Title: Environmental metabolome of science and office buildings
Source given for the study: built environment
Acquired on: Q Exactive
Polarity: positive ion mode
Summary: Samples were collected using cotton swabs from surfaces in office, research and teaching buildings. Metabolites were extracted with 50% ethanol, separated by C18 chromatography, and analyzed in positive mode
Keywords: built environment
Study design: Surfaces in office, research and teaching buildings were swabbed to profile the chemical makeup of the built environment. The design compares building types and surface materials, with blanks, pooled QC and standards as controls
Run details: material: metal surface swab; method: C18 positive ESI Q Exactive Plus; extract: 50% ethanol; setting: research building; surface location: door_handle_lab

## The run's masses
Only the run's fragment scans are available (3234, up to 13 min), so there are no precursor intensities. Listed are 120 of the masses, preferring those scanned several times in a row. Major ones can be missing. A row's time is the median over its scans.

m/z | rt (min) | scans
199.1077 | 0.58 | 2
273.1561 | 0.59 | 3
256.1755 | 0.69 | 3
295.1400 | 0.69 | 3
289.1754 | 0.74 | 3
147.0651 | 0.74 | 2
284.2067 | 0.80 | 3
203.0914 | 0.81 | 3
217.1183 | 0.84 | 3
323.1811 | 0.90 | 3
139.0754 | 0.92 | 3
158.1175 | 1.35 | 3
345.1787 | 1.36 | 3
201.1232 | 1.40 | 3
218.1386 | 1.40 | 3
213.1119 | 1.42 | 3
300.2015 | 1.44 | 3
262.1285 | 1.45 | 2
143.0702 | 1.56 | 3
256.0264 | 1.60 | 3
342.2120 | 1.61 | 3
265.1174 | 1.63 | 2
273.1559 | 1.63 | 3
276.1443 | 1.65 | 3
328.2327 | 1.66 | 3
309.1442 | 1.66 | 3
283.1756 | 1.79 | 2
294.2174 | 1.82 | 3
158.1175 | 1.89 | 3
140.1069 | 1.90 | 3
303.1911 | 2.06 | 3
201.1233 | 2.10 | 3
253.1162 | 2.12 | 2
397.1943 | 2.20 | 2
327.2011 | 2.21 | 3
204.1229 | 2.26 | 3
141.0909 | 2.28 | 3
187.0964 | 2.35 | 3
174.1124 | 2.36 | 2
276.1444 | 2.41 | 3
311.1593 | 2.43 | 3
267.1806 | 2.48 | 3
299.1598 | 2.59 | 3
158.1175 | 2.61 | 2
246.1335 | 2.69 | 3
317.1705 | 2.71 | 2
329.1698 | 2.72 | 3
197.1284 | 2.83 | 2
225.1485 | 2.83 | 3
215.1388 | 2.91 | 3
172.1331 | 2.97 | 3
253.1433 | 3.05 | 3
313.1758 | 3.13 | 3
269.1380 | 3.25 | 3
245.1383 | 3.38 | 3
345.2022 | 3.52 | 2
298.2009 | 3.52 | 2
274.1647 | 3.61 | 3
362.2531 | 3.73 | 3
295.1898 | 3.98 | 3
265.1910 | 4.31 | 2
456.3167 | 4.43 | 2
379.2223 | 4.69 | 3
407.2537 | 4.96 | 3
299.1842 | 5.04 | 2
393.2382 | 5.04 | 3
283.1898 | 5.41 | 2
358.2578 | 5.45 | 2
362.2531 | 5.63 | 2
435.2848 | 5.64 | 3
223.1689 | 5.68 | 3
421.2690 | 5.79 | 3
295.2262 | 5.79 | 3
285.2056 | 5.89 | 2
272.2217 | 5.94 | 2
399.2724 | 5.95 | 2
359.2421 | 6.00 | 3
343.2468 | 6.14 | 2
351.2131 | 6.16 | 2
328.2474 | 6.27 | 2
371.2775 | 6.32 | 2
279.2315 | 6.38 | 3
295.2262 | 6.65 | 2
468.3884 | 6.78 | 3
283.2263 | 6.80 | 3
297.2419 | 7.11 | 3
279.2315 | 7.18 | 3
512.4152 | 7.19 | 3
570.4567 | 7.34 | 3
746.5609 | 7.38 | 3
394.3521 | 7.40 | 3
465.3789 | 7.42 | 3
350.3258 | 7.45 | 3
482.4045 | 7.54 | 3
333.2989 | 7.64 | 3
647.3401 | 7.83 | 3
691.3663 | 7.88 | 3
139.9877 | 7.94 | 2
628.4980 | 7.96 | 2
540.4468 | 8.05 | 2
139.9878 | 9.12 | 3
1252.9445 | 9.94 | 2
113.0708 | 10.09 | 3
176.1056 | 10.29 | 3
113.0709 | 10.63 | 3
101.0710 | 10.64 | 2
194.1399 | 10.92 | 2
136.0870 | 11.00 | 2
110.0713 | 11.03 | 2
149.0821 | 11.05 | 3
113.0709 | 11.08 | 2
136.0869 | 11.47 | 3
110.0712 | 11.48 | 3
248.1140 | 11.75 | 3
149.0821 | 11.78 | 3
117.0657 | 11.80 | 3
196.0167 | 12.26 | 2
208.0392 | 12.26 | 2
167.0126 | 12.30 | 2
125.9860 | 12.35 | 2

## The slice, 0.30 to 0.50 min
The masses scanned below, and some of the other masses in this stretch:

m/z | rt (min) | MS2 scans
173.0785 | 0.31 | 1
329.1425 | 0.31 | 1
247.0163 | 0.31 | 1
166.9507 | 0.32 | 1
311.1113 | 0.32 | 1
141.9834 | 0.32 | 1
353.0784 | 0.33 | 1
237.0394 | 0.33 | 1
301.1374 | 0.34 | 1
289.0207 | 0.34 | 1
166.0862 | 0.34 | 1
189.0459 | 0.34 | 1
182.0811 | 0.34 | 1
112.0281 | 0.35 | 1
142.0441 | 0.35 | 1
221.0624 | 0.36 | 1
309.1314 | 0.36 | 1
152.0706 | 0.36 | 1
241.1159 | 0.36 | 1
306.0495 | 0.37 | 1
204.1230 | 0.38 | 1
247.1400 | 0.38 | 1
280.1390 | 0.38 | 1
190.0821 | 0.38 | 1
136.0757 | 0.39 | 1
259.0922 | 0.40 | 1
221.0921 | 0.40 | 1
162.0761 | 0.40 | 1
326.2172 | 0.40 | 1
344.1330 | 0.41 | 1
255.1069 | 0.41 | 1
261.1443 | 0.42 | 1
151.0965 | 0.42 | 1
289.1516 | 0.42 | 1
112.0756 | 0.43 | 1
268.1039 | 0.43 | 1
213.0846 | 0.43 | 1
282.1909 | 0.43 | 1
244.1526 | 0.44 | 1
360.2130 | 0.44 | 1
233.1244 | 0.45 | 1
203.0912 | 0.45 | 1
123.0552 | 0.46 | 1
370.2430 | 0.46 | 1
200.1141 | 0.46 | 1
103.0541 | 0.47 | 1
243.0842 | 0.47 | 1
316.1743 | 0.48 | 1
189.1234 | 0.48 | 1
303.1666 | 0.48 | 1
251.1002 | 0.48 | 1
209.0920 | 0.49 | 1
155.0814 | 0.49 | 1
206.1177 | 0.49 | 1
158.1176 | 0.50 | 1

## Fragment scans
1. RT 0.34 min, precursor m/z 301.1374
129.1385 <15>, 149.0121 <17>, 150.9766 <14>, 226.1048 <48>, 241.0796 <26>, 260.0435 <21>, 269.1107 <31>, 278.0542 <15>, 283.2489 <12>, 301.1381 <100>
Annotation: Losses from the precursor: CH4O to 269.1107, C2H5NO2 to 226.1048. Low-mass fragments fit 129.1385 C7H17N2+. No formula scored well. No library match.

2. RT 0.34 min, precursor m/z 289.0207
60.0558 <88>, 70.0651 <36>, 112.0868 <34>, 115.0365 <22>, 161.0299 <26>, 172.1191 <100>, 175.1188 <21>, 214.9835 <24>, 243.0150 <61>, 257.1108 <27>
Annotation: Losses from the precursor: CH2O2 to 243.0150. Low-mass fragments fit 70.0651 C4H8N+. Commonly read as 70.0651 (proline immonium), though other structures fit. No formula scored well. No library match.

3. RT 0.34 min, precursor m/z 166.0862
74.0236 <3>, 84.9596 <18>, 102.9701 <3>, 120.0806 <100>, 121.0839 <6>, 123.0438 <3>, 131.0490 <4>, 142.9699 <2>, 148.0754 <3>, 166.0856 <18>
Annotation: Composition C9H12NO2+; not identified further.
Peaks: 166.0856 = precursor; 120.0806 = C8H10N+ (CH2O2 lost)

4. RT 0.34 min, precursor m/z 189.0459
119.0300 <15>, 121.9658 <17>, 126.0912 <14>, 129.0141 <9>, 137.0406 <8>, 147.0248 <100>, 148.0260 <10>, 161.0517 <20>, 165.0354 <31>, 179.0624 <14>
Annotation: Losses from the precursor: CO to 161.0517. No formula scored well. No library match.

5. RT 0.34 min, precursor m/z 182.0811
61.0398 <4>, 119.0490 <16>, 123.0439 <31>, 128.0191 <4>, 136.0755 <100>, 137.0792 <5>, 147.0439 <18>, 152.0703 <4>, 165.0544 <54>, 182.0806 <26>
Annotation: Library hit: Tyrosine; C9H11NO3; [M+H]+; NC(Cc1ccc(O)cc1)C(=O)O.
Peaks: 182.0806 = precursor; 165.0544 = C9H9O3+ (NH3 lost); 147.0439 = C9H7O2+ (H2O + NH3 lost); 136.0755 = C8H10NO+ (CH2O2 lost); 123.0439 = C7H7O2+ (C2H5NO lost); 119.0490 = C8H7O+ (CH5NO2 lost)

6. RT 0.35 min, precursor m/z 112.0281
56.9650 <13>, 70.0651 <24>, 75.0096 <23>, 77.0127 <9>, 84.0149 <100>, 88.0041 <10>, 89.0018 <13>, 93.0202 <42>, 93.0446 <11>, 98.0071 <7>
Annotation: No formula scored well. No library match.

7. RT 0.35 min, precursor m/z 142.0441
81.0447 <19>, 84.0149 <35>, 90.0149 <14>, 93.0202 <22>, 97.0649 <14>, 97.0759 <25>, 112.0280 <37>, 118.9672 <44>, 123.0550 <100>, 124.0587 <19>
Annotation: Low-mass fragments fit 97.0649 C6H9O+, 81.0447 C4H5N2+. No formula scored well. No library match.

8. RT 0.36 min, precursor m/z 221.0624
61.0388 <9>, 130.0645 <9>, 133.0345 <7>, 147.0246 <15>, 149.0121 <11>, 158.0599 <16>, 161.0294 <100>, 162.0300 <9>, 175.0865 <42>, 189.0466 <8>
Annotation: No formula scored well. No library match.

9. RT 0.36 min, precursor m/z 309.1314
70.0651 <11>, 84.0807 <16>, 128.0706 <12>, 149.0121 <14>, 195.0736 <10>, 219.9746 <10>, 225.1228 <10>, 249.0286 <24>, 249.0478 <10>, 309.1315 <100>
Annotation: Low-mass fragments fit 128.0706 C6H10NO2+, 84.0807 C5H10N+, 70.0651 C4H8N+. Commonly read as 84.0807 (lysine or pipecolate immonium), 70.0651 (proline immonium), though other structures fit. No formula scored well. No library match.

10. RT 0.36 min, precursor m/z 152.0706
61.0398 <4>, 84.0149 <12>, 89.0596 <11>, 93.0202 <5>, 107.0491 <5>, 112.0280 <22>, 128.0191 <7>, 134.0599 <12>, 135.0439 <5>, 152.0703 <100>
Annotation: Composition C8H10NO2+; not identified further.

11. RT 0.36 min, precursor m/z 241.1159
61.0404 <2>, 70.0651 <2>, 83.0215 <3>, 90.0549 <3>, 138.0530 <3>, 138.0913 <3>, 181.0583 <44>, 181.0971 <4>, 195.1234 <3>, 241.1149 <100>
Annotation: C9H18N2NaO4+; most likely C9H18N2O4 as [M+Na]+. No structure assigned. This ion alone may not settle the call.
Peaks: 241.1149 = precursor; 181.0971 = C9H13N2O2+; 181.0583 = C6H10N2NaO3+ (C3H8O lost); 138.0913 = C8H12NO+; 138.0530 = C5H9NNaO2+; 90.0549 = C3H8NO2+; 70.0651 = C4H8N+

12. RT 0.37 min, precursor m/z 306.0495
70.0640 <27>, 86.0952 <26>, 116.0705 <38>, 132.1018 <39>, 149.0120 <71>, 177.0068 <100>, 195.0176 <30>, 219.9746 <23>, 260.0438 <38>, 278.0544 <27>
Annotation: Reads as metal adduct ion. A better scan would help confirm this.

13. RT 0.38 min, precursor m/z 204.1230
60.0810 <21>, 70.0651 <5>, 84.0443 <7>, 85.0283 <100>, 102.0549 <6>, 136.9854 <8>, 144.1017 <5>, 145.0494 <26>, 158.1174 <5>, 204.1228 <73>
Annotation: Composition C9H18NO4+; not identified further.
Peaks: 204.1228 = precursor; 158.1174 = C8H16NO2+ (CH2O2 lost); 145.0494 = C6H9O4+ (C3H9N lost); 144.1017 = C7H14NO2+ (C2H4O2 lost); 102.0549 = C4H8NO2+; 85.0283 = C4H5O2+; 84.0443 = C4H6NO+; 70.0651 = C4H8N+; 60.0810 = C3H10N+

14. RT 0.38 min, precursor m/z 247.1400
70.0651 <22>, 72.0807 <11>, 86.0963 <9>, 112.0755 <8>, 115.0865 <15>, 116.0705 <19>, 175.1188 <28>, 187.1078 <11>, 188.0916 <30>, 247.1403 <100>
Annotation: C9H19N4O4+; most likely C9H18N4O4 as [M+H]+. No structure assigned.
Structure candidates for C9H18N4O4 [M+H]+, most likely first: CC(O)C(=O)NC(CCCNC(=N)N)C(=O)O (in silico), p=0.17; Octopine, CC(NC(CCCNC(=N)N)C(=O)O)C(=O)O, p=0.03; none of these, p=0.80
Peaks: 247.1403 = precursor; 188.0916 = C8H14NO4+ (CH5N3 lost); 187.1078 = C8H15N2O3+ (CH4N2O lost); 175.1188 = C6H15N4O2+ (C3H4O2 lost); 116.0705 = C5H10NO2+; 115.0865 = C5H11N2O+; 112.0755 = C6H10NO+; 86.0963 = C5H12N+; 72.0807 = C4H10N+; 70.0651 = C4H8N+

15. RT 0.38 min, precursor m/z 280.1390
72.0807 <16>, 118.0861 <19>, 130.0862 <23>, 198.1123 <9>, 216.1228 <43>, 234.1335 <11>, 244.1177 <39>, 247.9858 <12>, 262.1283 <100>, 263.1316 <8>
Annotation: C11H22NO7+; most likely C11H21NO7 as [M+H]+. No structure assigned.
Structure candidates for C11H21NO7 [M+H]+, most likely first: N-(1-Deoxy-1-fructosyl)valine, CC(C)C(NCC1(O)OC(CO)C(O)C1O)C(=O)O, p=0.16; CC(C)C(NCC(=O)C(O)C(O)C(O)CO)C(=O)O, p=0.08; N-(1-deoxy-fructopyranos-1-yl)-valine betaine, CC(C)C(NCC1(O)OCC(O)C(O)C1O)C(=O)O, p=0.07; none of these, p=0.69
Peaks: 262.1283 = C11H20NO6+ (H2O lost); 244.1177 = C11H18NO5+ (2 H2O lost); 234.1335 = C10H20NO5+ (CH2O2 lost); 216.1228 = C10H18NO4+ (CH2O2 + H2O lost); 198.1123 = C10H16NO3+; 130.0862 = C6H12NO2+; 118.0861 = C5H12NO2+; 72.0807 = C4H10N+

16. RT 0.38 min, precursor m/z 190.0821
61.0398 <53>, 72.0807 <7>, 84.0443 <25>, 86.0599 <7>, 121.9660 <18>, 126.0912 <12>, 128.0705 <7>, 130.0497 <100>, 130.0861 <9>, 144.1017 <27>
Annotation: C6H12N3O4+; most likely C6H11N3O4 as [M+H]+. No structure assigned.
Structure candidates for C6H11N3O4 [M+H]+, most likely first: 2-amino-5-(carbamoylamino)-5-oxopentanoic acid, NC(=O)NC(=O)CCC(N)C(=O)O, p=0.30; 5-amino-2-(carbamoylamino)-5-oxopentanoic acid, NC(=O)CCC(NC(N)=O)C(=O)O, p=0.12; none of these, p=0.58
Peaks: 130.0497 = C5H8NO3+ (CH4N2O lost); 86.0599 = C4H8NO+; 84.0443 = C4H6NO+; 72.0807 = C4H10N+

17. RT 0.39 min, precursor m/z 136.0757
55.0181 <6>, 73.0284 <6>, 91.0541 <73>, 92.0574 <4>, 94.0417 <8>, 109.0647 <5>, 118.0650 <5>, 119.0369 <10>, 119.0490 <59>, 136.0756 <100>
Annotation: Composition C8H10NO+; not identified further. Possibly formed in the source.
Peaks: 136.0756 = precursor; 119.0490 = C8H7O+ (NH3 lost); 118.0650 = C8H8N+ (H2O lost); 109.0647 = C7H9O+ (HCN lost); 94.0417 = C6H6O+•; 91.0541 = C7H7+ (CH3NO lost); 55.0181 = C3H3O+ (C5H7N lost)

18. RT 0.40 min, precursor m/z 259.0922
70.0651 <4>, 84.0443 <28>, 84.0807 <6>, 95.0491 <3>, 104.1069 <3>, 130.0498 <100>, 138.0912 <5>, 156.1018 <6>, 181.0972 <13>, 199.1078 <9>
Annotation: Composition C10H15N2O6+; not identified further.
Peaks: 181.0972 = C9H13N2O2+ (CH2O4 lost); 156.1018 = C8H14NO2+; 138.0912 = C8H12NO+; 130.0498 = C5H8NO3+; 84.0807 = C5H10N+; 84.0443 = C4H6NO+

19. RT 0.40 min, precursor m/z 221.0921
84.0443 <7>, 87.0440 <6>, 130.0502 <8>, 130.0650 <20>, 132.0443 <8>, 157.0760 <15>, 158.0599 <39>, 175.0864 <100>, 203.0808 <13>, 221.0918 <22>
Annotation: [M+H]+ of C11H12N2O3; best candidate, uncertain: Oxindolylalanine, NC(CC1C(=O)Nc2ccccc21)C(=O)O.
Structure candidates for C11H12N2O3 [M+H]+, most likely first: Oxindolylalanine, NC(CC1C(=O)Nc2ccccc21)C(=O)O, p=0.61; O=C(O)C1CC2c3ccccc3NOC2N1, p=0.04; 2-(3-amino-2-oxo-3,4-dihydro-1H-quinolin-4-yl)acetic acid, NC1C(=O)Nc2ccccc2C1CC(=O)O, p=0.04; O=C(O)C1CC2(O)c3ccccc3NC2N1, p=0.03; none of these, p=0.28
Peaks: 221.0918 = precursor; 203.0808 = C11H11N2O2+ (H2O lost); 175.0864 = C10H11N2O+ (CH2O2 lost); 158.0599 = C10H8NO+ (CH5NO2 lost); 157.0760 = C10H9N2+ (CH2O2 + H2O lost); 132.0443 = C8H6NO+ (C3H7NO2 lost); 130.0650 = C9H8N+ (C2H5NO3 lost); 130.0502 = C5H8NO3+ (C6H5N lost); 87.0440 = C4H7O2+; 84.0443 = C4H6NO+

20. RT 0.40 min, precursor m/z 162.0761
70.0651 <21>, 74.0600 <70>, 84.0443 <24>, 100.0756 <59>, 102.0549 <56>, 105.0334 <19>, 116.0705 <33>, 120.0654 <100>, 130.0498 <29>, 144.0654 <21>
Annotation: Composition C6H12NO4+; not identified further. Possibly formed in the source.
Peaks: 144.0654 = C6H10NO3+ (H2O lost); 130.0498 = C5H8NO3+ (CH4O lost); 120.0654 = C4H10NO3+ (C2H2O lost); 116.0705 = C5H10NO2+ (CH2O2 lost); 102.0549 = C4H8NO2+ (C2H4O2 lost); 100.0756 = C5H10NO+ (CH2O3 lost); 84.0443 = C4H6NO+ (C2H6O3 lost); 74.0600 = C3H8NO+ (C3H4O3 lost); 70.0651 = C4H8N+ (C2H4O4 lost)

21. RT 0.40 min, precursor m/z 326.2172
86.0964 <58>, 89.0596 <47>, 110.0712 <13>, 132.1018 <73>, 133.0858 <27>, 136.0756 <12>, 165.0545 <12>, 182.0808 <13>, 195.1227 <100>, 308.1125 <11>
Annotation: Ion formula probably C14H32NO7+. This ion alone may not settle the call.
Peaks: 195.1227 = C8H19O5+; 165.0545 = C9H9O3+; 136.0756 = C8H10NO+; 133.0858 = C6H13O3+; 132.1018 = C6H14NO2+; 89.0596 = C4H9O2+; 86.0964 = C5H12N+

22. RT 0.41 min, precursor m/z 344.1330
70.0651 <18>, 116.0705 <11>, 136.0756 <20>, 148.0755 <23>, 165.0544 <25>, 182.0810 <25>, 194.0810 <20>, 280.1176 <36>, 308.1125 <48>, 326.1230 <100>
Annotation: Likely N-Fructosyl tyrosine, O=C(O)C(Cc1ccc(O)cc1)NCC1(O)OC(CO)C(O)C1O or a close isomer (C15H21NO8, [M+H]+).
Structure candidates for C15H21NO8 [M+H]+, most likely first: N-Fructosyl tyrosine, O=C(O)C(Cc1ccc(O)cc1)NCC1(O)OC(CO)C(O)C1O, p=0.26; N-(1-deoxy-fructopyranos-1-yl)-tyrosine betaine, O=C(O)C(Cc1ccc(O)cc1)NCC1(O)OCC(O)C(O)C1O, p=0.15; O=C(O)C(Cc1ccc(O)cc1)NCC(=O)C(O)C(O)C(O)CO, p=0.03; none of these, p=0.56
Peaks: 326.1230 = C15H20NO7+ (H2O lost); 308.1125 = C15H18NO6+ (2 H2O lost); 280.1176 = C14H18NO5+ (CH2O2 + H2O lost); 194.0810 = C10H12NO3+; 182.0810 = C9H12NO3+; 165.0544 = C9H9O3+; 148.0755 = C9H10NO+; 136.0756 = C8H10NO+; 116.0705 = C5H10NO2+; 70.0651 = C4H8N+

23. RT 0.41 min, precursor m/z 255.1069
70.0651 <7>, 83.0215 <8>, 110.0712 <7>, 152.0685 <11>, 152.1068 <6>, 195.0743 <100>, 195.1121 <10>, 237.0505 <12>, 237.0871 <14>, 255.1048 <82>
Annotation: Low-mass fragments fit 110.0712 C5H8N3+, 70.0651 C4H8N+. No formula scored well. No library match.

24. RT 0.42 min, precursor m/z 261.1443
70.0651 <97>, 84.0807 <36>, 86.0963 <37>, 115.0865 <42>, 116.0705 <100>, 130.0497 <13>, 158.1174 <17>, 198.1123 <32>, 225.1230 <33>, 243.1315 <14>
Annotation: C11H21N2O5+; most likely C11H20N2O5 as [M+H]+. No structure assigned.
Structure candidates for C11H20N2O5 [M+H]+, most likely first: NCCCC(NC(=O)CCCCC(=O)O)C(=O)O (in silico), p=0.19; 2-(5-aminopentanoylamino)hexanedioic acid, NCCCCC(=O)NC(CCCC(=O)O)C(=O)O, p=0.03; none of these, p=0.78
Peaks: 225.1230 = C11H17N2O3+ (2 H2O lost); 198.1123 = C10H16NO3+ (CH5NO2 lost); 158.1174 = C8H16NO2+; 130.0497 = C5H8NO3+; 116.0705 = C5H10NO2+; 115.0865 = C5H11N2O+; 86.0963 = C5H12N+; 84.0807 = C5H10N+; 70.0651 = C4H8N+

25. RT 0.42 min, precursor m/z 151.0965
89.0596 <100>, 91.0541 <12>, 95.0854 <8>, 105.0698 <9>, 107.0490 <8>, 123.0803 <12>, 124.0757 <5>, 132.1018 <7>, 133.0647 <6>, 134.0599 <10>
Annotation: [M+H]+ of C6H14O4; best candidate, uncertain: Triethylene glycol, OCCOCCOCCO.
Structure candidates for C6H14O4 [M+H]+, most likely first: Triethylene glycol, OCCOCCOCCO, p=0.51; none of these, p=0.49
Peaks: 89.0596 = C4H9O2+ (C2H6O2 lost)

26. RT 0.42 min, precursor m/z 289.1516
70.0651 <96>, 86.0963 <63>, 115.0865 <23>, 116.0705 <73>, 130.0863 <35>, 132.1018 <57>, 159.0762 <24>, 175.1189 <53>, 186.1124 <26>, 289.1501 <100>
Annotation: Low-mass fragments fit 159.0762 C6H11N2O3+, 132.1018 C6H14NO2+, 130.0863 C6H12NO2+, 116.0705 C5H10NO2+, 115.0865 C5H11N2O+, 86.0963 C5H12N+, 70.0651 C4H8N+. Commonly read as 86.0963 (leucine or isoleucine immonium), 70.0651 (proline immonium), though other structures fit. No formula scored well. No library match.

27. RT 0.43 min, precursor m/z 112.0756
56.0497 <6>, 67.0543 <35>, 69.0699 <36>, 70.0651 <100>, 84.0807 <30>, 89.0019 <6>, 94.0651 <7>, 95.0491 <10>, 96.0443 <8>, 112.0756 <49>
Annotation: Composition C6H10NO+; not identified further.
Peaks: 112.0756 = precursor; 96.0443 = C5H6NO+ (CH4 lost); 95.0491 = C6H7O+ (NH3 lost); 94.0651 = C6H8N+ (H2O lost); 84.0807 = C5H10N+ (CO lost); 70.0651 = C4H8N+ (C2H2O lost); 69.0699 = C5H9+ (HNCO lost); 67.0543 = C5H7+ (CH3NO lost); 56.0497 = C3H6N+ (C3H4O lost)

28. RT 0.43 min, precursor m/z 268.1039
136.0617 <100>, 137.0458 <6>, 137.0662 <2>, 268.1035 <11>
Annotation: Adenosine, Nc1ncnc2c1ncn2C1OC(CO)C(O)C1O; C10H13N5O4, [M+H]+. No standard was run.
Structure candidates for C10H13N5O4 [M+H]+, most likely first: Adenosine, Nc1ncnc2c1ncn2C1OC(CO)C(O)C1O, p=0.92; none of these, p=0.08
Peaks: 268.1035 = precursor; 137.0458 = C5H5N4O+; 136.0617 = C5H6N5+ protonated adenine

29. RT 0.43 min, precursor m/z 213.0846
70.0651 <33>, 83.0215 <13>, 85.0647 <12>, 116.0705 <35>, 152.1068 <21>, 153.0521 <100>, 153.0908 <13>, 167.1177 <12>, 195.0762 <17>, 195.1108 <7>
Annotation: Ion formula probably C7H14N2NaO4+. This ion alone may not settle the call.
Peaks: 153.0521 = C6H10NaO3+ (CH4N2O lost); 116.0705 = C5H10NO2+ (C2H4NNaO2 lost); 85.0647 = C5H9O+; 70.0651 = C4H8N+

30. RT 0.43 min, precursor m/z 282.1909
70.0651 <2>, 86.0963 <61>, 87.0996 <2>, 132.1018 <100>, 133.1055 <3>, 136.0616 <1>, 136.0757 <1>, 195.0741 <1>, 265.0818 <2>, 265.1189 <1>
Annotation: C12H28NO6+; most likely C12H27NO6 as [M+H]+. No structure assigned.
Structure candidates for C12H27NO6 [M+H]+, most likely first: OCCOCCOCCOCCN(CCO)CCO, p=0.12; OCCOCCNCCOCCOCCOCCO, p=0.06; none of these, p=0.82
Peaks: 132.1018 = C6H14NO2+; 86.0963 = C5H12N+

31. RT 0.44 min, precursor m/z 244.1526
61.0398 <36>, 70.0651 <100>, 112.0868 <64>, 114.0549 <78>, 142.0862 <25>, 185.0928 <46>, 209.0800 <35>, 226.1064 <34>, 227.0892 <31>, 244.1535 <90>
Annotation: Low-mass fragments fit 142.0862 C7H12NO2+, 114.0549 C5H8NO2+, 112.0868 C5H10N3+, 70.0651 C4H8N+. Commonly read as 70.0651 (proline immonium), though other structures fit. No formula scored well. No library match.

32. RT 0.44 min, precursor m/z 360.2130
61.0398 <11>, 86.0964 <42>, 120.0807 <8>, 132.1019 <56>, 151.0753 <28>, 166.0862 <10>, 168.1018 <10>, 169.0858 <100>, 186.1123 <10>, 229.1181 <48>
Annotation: Ion formula probably C16H30N3O6+.
Structure candidates for C16H29N3O6 [M+H]+, most likely first: Leu-Asp-Leu, CC(C)CC(N)C(=O)NC(CC(=O)O)C(=O)NC(CC(C)C)C(=O)O, p=0.14; Asp-Leu-Leu, CC(C)CC(NC(=O)C(CC(C)C)NC(=O)C(N)CC(=O)O)C(=O)O, p=0.06; Asp-Ile-Leu, CCC(C)C(NC(=O)C(N)CC(=O)O)C(=O)NC(CC(C)C)C(=O)O, p=0.06; Asp-Ile-Ile, CCC(C)C(NC(=O)C(NC(=O)C(N)CC(=O)O)C(C)CC)C(=O)O, p=0.06; Leu-Asp-Ile, CCC(C)C(NC(=O)C(CC(=O)O)NC(=O)C(N)CC(C)C)C(=O)O, p=0.04; none of these, p=0.64
Peaks: 229.1181 = C10H17N2O4+; 186.1123 = C9H16NO3+; 169.0858 = C9H13O3+; 168.1018 = C9H14NO2+; 166.0862 = C9H12NO2+; 151.0753 = C9H11O2+; 132.1019 = C6H14NO2+; 120.0807 = C8H10N+; 86.0964 = C5H12N+

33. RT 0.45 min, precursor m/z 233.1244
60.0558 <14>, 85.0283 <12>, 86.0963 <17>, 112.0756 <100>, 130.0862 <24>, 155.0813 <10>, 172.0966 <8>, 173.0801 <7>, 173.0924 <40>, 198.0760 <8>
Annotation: Ranked ion formulas (unconfirmed): C8H17N4O4+ 0.59. Top candidate: [M+H]+ of C8H16N4O4. If C8H17N4O4+: peaks explained: 173.0924 C7H13N2O3+, 155.0813 C7H11N2O2+, 130.0862 C6H12NO2+, 112.0756 C6H10NO+, 86.0963 C5H12N+, 85.0283 C4H5O2+. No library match.

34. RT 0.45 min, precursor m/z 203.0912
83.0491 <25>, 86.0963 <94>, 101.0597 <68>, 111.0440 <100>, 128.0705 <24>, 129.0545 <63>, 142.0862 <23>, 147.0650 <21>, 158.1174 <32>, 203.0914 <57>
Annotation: Low-mass fragments fit 147.0650 C6H11O4+, 142.0862 C7H12NO2+, 129.0545 C6H9O3+, 128.0705 C6H10NO2+, 111.0440 C6H7O2+, 101.0597 C5H9O2+, 83.0491 C5H7O+. No formula scored well. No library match.

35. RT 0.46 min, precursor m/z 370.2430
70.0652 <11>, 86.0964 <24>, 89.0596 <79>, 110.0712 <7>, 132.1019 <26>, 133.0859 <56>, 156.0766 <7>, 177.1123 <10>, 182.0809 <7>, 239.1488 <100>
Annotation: Ion formula probably C16H36NO8+. This ion alone may not settle the call.
Peaks: 239.1488 = C10H23O6+; 182.0809 = C9H12NO3+; 177.1123 = C8H17O4+; 133.0859 = C6H13O3+; 132.1019 = C6H14NO2+; 89.0596 = C4H9O2+; 86.0964 = C5H12N+; 70.0652 = C4H8N+

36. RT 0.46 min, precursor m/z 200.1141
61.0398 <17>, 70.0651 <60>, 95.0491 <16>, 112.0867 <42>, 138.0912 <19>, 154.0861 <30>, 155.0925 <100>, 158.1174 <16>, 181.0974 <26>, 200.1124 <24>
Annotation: Ion formula probably C7H14N5O2+.
Peaks: 200.1124 = precursor; 155.0925 = C6H11N4O+ (CH3NO lost); 112.0867 = C5H10N3+ (C2H4N2O2 lost); 70.0651 = C4H8N+

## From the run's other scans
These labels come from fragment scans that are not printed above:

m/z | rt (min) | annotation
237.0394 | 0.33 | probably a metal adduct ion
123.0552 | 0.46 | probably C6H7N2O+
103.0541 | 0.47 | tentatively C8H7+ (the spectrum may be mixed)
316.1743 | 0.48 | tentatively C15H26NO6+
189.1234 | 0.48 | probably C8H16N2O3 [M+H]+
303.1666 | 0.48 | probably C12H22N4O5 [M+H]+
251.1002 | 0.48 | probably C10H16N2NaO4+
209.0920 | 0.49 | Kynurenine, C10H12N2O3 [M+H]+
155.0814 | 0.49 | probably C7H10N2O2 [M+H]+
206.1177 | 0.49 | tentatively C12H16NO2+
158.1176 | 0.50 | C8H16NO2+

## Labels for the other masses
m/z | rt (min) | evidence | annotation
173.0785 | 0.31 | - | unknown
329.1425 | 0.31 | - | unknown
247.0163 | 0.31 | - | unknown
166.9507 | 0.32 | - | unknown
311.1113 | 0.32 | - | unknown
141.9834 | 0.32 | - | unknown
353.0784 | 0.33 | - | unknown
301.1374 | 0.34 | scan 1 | unknown
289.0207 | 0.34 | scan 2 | unknown
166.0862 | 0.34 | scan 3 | C9H12NO2+
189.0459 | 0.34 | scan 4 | unknown
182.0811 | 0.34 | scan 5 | putatively Tyrosine, C9H11NO3 [M+H]+
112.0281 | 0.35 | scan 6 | unknown
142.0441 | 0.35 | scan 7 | unknown
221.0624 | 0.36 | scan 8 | unknown
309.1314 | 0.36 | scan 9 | unknown
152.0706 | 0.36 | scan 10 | probably C8H10NO2+
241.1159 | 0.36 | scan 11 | probably C9H18N2O4 [M+Na]+
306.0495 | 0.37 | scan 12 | probably a metal adduct ion
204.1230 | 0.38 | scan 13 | C9H18NO4+
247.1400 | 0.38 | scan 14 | probably C9H18N4O4 [M+H]+
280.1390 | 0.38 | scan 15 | probably C11H21NO7 [M+H]+
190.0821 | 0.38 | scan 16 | probably C6H11N3O4 [M+H]+
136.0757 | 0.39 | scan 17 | C8H10NO+
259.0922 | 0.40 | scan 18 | C10H15N2O6+
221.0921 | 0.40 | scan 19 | tentatively Oxindolylalanine, C11H12N2O3 [M+H]+
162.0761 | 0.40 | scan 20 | C6H12NO4+
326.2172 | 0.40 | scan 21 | tentatively C14H32NO7+
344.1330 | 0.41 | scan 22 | likely N-Fructosyl tyrosine or an isomer, C15H21NO8 [M+H]+
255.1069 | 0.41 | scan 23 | unknown
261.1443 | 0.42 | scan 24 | probably C11H20N2O5 [M+H]+
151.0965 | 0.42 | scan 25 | tentatively Triethylene glycol, C6H14O4 [M+H]+, usually a lab contaminant
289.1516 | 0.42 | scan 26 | unknown
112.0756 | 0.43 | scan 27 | C6H10NO+
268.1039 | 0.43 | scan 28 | Adenosine, C10H13N5O4 [M+H]+
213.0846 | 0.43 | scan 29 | tentatively C7H14N2NaO4+
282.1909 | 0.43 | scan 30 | probably C12H27NO6 [M+H]+
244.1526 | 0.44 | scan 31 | unknown
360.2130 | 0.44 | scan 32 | tentatively C16H30N3O6+
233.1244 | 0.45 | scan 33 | unknown
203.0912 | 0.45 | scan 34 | unknown
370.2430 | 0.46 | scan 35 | tentatively C16H36NO8+
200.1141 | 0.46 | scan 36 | tentatively C7H14N5O2+
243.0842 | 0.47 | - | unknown